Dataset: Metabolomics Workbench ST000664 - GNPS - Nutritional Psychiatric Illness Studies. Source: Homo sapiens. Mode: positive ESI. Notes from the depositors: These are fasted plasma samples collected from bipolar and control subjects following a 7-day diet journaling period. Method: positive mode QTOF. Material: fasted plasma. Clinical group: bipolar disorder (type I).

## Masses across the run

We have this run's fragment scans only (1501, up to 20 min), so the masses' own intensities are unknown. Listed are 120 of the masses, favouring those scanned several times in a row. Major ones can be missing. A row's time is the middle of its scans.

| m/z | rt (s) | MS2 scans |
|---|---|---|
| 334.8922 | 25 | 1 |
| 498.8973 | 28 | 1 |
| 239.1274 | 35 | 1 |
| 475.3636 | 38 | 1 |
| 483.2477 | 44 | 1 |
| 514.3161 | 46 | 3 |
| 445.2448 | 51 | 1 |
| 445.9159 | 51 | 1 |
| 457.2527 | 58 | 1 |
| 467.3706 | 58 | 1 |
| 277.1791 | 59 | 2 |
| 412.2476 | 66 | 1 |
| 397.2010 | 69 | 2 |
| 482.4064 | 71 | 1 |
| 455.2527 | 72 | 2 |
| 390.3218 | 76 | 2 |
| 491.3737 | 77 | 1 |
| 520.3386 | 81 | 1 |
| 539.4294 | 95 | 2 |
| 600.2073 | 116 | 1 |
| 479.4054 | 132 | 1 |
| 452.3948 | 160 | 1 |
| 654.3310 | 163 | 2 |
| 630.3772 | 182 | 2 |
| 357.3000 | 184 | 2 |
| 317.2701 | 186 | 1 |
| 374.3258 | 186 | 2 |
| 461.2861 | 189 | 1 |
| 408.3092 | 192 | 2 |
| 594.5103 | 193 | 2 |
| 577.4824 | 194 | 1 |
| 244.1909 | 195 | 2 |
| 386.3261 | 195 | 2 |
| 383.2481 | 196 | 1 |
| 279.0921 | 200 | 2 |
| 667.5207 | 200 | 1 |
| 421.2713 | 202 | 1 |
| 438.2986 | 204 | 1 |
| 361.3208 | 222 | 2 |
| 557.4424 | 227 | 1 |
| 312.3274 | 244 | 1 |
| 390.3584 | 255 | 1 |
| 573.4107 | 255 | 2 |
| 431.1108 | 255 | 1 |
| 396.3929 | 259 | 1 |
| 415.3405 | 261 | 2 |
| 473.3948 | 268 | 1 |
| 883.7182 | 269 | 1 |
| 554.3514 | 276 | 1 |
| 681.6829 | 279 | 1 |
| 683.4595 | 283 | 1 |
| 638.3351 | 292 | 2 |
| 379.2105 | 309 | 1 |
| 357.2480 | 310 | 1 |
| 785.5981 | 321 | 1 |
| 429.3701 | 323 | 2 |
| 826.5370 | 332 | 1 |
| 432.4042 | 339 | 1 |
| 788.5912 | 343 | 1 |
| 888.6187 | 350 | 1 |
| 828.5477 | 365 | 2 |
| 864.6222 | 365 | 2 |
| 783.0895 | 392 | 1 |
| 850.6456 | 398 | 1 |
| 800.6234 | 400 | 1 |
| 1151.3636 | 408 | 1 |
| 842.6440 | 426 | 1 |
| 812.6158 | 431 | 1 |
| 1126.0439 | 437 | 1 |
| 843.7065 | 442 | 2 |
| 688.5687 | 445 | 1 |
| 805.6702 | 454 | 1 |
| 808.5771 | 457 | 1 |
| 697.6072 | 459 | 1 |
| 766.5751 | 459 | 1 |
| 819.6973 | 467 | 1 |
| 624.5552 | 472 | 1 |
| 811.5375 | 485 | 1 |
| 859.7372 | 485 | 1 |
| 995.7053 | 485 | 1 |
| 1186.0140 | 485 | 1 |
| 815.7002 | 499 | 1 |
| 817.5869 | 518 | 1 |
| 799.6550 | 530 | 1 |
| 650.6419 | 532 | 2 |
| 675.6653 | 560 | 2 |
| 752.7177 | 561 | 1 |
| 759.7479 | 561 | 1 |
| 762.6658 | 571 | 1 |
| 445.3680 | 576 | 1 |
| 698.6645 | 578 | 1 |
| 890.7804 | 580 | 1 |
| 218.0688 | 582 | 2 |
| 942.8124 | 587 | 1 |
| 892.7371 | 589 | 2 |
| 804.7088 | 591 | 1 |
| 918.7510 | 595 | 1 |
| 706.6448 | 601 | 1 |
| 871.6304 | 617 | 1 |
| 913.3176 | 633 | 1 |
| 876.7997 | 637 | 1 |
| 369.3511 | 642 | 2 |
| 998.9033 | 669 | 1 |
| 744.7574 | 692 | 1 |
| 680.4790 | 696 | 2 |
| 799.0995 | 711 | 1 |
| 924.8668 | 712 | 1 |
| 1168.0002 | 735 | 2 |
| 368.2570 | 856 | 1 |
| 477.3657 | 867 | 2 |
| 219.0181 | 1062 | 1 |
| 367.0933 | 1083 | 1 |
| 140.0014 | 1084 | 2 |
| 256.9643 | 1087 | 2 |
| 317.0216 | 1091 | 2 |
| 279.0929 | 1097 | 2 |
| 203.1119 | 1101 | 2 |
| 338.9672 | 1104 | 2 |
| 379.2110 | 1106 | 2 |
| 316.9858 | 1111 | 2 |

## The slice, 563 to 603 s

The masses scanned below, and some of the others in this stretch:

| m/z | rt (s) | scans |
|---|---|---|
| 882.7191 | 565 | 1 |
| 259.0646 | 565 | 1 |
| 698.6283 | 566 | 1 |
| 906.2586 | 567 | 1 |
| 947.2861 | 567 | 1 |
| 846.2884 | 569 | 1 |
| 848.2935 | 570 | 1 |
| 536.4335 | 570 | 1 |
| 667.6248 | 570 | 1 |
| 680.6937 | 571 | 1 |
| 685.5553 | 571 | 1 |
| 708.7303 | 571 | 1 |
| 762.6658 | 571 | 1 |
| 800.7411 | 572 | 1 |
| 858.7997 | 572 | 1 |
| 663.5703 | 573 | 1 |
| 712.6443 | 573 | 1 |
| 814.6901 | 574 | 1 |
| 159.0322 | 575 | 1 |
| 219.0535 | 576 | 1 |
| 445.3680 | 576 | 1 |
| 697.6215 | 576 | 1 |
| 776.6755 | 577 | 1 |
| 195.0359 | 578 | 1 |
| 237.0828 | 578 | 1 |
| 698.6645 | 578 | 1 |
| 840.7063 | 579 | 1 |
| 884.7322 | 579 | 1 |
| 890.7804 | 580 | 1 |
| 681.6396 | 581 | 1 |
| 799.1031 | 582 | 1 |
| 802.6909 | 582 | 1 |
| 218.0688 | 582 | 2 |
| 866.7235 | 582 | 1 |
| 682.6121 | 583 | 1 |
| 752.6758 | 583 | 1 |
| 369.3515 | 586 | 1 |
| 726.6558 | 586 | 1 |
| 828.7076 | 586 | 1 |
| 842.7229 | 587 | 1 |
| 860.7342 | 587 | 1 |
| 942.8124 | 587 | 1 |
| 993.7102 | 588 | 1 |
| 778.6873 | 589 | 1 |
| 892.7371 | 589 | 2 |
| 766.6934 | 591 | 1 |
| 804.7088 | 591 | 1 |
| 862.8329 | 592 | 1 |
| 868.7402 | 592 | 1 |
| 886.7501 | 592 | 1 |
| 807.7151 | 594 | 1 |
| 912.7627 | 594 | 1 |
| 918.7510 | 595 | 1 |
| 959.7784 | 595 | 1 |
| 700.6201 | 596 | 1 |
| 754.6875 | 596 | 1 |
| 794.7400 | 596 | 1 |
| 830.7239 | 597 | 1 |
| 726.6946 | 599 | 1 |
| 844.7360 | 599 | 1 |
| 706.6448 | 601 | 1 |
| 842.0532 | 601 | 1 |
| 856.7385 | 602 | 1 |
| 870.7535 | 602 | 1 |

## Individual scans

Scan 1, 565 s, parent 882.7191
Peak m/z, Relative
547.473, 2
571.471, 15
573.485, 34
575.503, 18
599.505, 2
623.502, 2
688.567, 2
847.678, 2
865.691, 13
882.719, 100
Ion C55H96NO7+, likely [M+NH4]+ of C55H92O7; structure open. Class: Glycerolipids.

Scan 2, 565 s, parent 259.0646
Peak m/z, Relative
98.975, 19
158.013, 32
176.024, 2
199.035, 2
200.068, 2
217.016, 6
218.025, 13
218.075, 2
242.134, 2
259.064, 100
Reads as iron adduct ion (FeC13H17NO+).

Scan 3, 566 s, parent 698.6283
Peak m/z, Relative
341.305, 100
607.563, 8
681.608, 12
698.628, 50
Composition C42H84NO6+; not identified further. Class: Glycerolipids.

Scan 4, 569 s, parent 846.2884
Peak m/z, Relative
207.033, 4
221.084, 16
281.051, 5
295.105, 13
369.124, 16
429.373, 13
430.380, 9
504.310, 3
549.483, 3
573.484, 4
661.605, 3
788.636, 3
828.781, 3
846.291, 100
Reads as siloxane background ion. A better scan would help confirm this.

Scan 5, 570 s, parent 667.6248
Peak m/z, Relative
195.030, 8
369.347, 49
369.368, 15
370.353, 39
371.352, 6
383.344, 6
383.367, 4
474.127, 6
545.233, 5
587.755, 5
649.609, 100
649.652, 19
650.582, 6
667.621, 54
Tentative composition C42H83O5+. A better scan would help confirm this.

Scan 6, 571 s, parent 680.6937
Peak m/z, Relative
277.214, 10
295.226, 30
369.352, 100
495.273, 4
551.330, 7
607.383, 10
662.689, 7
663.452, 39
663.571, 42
Composition C44H90NO3+; not identified further. A better scan would help confirm this.

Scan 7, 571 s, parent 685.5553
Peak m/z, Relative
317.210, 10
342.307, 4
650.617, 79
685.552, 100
Tentative composition C45H74NaO3+. This ion alone may not settle the call.

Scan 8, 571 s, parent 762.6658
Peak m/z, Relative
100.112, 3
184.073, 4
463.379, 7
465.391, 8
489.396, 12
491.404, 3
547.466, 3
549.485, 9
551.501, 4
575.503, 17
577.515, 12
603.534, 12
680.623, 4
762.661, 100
Composition C47H88NO6+; not identified further. Class: Glycerolipids.

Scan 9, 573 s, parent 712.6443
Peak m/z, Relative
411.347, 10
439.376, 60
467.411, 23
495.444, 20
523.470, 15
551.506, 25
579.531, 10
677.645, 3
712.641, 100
[M+NH4]+ of TG 40:0, C43H82O6 (rule-based lipid annotation). Sum composition; the individual chains are not resolved.

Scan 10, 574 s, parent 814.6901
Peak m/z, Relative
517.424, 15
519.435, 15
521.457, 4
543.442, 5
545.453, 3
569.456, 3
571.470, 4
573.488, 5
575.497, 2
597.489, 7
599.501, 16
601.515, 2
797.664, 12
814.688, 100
[M+NH4]+ of TG 48:5, C51H88O6 (rule-based lipid annotation).

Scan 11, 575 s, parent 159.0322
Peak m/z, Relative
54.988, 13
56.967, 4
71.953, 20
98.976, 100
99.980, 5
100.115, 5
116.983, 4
Reads as inorganic or metal-containing ion.

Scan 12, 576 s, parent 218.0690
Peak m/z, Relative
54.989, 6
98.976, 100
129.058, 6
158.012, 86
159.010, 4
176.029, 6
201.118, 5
Reads as calcium adduct ion (CaC7H16NO4+).

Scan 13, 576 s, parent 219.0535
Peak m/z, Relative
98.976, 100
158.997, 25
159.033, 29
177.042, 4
Reads as metal adduct ion.

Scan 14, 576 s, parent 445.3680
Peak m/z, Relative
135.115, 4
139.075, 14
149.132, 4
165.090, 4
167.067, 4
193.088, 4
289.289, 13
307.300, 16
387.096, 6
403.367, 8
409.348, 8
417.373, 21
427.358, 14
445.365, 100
Losses from the precursor: H2O to 427.358, CO to 417.373, 2 H2O to 409.348. Fragments with one fitting formula: 149.132 C11H17+. Candidate ion formulas, none certain: C29H49O3+, score 0.95.

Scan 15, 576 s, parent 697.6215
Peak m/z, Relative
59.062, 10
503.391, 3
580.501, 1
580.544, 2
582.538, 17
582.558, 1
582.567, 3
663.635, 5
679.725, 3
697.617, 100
Reads as inorganic or metal-containing ion. A better scan would help confirm this.

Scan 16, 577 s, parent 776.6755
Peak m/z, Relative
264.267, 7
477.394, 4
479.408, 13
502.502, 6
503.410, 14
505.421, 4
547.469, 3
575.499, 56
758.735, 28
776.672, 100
Composition C48H90NO6+; not identified further.

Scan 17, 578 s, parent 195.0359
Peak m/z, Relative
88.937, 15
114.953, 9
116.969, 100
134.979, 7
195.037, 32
Reads as inorganic or metal-containing ion.

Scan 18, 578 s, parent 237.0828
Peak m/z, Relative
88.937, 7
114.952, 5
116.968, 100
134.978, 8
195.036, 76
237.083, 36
Reads as inorganic or metal-containing ion.

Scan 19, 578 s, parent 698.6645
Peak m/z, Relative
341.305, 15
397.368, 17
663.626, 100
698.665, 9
Tentative composition C43H88NO5+.

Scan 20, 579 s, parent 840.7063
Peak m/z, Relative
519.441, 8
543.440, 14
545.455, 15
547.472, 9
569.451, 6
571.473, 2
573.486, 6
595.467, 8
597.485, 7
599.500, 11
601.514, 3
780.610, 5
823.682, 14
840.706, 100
Lipid: TG 50:6 (C53H90O6, [M+NH4]+).

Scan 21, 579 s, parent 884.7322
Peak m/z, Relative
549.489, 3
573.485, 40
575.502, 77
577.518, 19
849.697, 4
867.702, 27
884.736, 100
Tentative composition C55H98NO7+.

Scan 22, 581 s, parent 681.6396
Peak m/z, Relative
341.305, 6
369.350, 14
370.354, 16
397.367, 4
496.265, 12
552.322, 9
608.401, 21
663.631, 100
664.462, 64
Tentative composition C43H85O5+.

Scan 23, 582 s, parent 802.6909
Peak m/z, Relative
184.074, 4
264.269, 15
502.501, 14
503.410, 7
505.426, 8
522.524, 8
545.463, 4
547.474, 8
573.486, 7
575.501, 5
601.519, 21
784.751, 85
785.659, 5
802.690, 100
triacylglycerol; TG 47:4; C50H88O6; [M+NH4]+.

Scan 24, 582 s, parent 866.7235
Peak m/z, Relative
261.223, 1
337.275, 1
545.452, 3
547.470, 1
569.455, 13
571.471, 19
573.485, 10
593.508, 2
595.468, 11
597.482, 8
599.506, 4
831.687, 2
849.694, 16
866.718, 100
triacylglycerol; TG 52:7; C55H92O6; [M+NH4]+.

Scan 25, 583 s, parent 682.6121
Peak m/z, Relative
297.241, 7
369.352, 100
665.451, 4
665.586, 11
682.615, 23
[M+NH4]+ of CE 18:2;O, C45H76O3.

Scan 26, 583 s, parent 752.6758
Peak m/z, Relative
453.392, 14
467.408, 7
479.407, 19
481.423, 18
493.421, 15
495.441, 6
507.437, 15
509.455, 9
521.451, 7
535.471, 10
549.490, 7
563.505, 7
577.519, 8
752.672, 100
Level 3: TG 43:1 | C46H86O6 | [M+NH4]+.

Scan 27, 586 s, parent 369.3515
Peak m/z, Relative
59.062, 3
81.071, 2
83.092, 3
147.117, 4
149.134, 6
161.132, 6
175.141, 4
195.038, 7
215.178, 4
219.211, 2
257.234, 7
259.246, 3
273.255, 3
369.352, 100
Tentative composition C27H45+.

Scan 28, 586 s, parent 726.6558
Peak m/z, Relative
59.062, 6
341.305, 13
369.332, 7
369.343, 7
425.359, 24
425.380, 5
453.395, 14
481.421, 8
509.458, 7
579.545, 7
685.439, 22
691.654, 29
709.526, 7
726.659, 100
[M+NH4]+ of TG 41:0, C44H84O6 (rule-based lipid annotation).

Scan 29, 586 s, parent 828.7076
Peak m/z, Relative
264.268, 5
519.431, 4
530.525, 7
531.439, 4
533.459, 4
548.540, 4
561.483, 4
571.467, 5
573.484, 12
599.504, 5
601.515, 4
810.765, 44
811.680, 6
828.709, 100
Losses from the precursor: NH3 to 811.680. Tentative composition C52H94NO6+.

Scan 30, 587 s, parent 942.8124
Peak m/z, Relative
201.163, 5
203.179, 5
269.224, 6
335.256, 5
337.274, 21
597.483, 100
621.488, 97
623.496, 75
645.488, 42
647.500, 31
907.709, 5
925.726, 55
Tentative composition C57H109NNaO7+. This ion alone may not settle the call.

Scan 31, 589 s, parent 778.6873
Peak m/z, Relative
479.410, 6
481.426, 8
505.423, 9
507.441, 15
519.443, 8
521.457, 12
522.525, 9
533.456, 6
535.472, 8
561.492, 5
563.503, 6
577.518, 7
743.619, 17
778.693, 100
Composition C48H92NO6+; not identified further. Class: Glycerolipids.

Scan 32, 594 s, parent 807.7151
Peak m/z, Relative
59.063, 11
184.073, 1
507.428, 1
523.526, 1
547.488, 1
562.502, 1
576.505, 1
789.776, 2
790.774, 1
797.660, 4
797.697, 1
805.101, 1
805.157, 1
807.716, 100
Tentative composition C49H95N2O6+. This ion alone may not settle the call.

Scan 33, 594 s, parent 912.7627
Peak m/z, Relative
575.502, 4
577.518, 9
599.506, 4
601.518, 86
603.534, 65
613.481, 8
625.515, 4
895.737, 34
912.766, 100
Losses from the precursor: NH3 to 895.737. Tentative composition C57H102NO7+.

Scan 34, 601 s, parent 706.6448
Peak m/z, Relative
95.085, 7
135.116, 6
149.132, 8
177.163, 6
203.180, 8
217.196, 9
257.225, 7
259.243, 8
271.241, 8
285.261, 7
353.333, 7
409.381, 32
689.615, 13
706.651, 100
Tentative composition C48H84NO2+. A better scan would help confirm this.

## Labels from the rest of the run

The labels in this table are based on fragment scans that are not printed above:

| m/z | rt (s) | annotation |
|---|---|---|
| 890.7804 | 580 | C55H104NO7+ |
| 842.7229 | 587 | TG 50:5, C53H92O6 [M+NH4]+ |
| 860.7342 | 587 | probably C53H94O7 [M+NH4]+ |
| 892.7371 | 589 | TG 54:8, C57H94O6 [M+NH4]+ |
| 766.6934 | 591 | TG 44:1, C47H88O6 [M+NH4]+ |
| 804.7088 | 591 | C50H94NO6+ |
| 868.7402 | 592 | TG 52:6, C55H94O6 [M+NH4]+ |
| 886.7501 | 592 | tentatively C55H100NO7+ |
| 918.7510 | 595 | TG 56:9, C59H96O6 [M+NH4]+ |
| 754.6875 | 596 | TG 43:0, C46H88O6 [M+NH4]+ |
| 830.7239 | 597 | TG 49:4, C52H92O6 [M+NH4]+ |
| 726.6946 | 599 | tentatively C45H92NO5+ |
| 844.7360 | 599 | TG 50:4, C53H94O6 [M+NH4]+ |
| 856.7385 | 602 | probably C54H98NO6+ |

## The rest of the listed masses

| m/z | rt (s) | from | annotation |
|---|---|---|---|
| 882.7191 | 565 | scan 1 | probably C55H92O7 [M+NH4]+ |
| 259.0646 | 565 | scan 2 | probably an iron adduct ion |
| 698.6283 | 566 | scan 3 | C42H84NO6+ |
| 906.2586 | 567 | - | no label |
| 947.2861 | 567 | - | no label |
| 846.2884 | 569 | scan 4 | probably a siloxane background ion |
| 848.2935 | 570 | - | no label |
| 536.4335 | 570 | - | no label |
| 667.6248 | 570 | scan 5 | tentatively C42H83O5+ |
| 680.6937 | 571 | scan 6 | probably C44H90NO3+ |
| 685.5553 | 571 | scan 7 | tentatively C45H74NaO3+ |
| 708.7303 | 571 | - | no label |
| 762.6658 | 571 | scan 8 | C47H88NO6+ |
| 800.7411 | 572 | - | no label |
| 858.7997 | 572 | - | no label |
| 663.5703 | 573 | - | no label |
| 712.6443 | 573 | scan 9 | TG 40:0, C43H82O6 [M+NH4]+ |
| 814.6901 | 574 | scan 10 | TG 48:5, C51H88O6 [M+NH4]+ |
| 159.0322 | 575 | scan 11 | probably an inorganic or metal-containing ion |
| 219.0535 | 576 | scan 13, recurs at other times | probably a metal adduct ion (perhaps background, or a peak's tail) |
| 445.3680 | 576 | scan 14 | no label |
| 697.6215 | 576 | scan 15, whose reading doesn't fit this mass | no label |
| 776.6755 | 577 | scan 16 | probably C48H90NO6+ |
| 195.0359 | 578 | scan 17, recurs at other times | probably an inorganic or metal-containing ion (perhaps background, or a peak's tail) |
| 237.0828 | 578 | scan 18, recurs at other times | probably an inorganic or metal-containing ion (perhaps background, or a peak's tail) |
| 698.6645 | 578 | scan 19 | tentatively C43H88NO5+ |
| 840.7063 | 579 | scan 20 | TG 50:6, C53H90O6 [M+NH4]+ |
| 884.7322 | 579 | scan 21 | tentatively C55H98NO7+ |
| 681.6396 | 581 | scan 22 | tentatively C43H85O5+ |
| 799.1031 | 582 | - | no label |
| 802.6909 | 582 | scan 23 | TG 47:4, C50H88O6 [M+NH4]+ |
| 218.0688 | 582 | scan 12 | probably a calcium adduct ion |
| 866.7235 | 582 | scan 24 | TG 52:7, C55H92O6 [M+NH4]+ |
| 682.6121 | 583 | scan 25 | CE 18:2;O, C45H76O3 [M+NH4]+ |
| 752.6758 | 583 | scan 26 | TG 43:1, C46H86O6 [M+NH4]+ |
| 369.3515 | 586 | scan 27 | tentatively C27H45+ |
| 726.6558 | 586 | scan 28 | TG 41:0, C44H84O6 [M+NH4]+ |
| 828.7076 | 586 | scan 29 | tentatively C52H94NO6+ |
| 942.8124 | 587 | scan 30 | tentatively C57H109NNaO7+ |
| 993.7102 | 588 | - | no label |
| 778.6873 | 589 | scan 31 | C48H92NO6+ |
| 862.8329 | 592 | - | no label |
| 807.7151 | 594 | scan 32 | tentatively C49H95N2O6+ |
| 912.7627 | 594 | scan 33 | tentatively C57H102NO7+ |
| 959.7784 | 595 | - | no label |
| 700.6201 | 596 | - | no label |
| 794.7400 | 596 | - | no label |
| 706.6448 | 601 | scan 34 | tentatively C48H84NO2+ |
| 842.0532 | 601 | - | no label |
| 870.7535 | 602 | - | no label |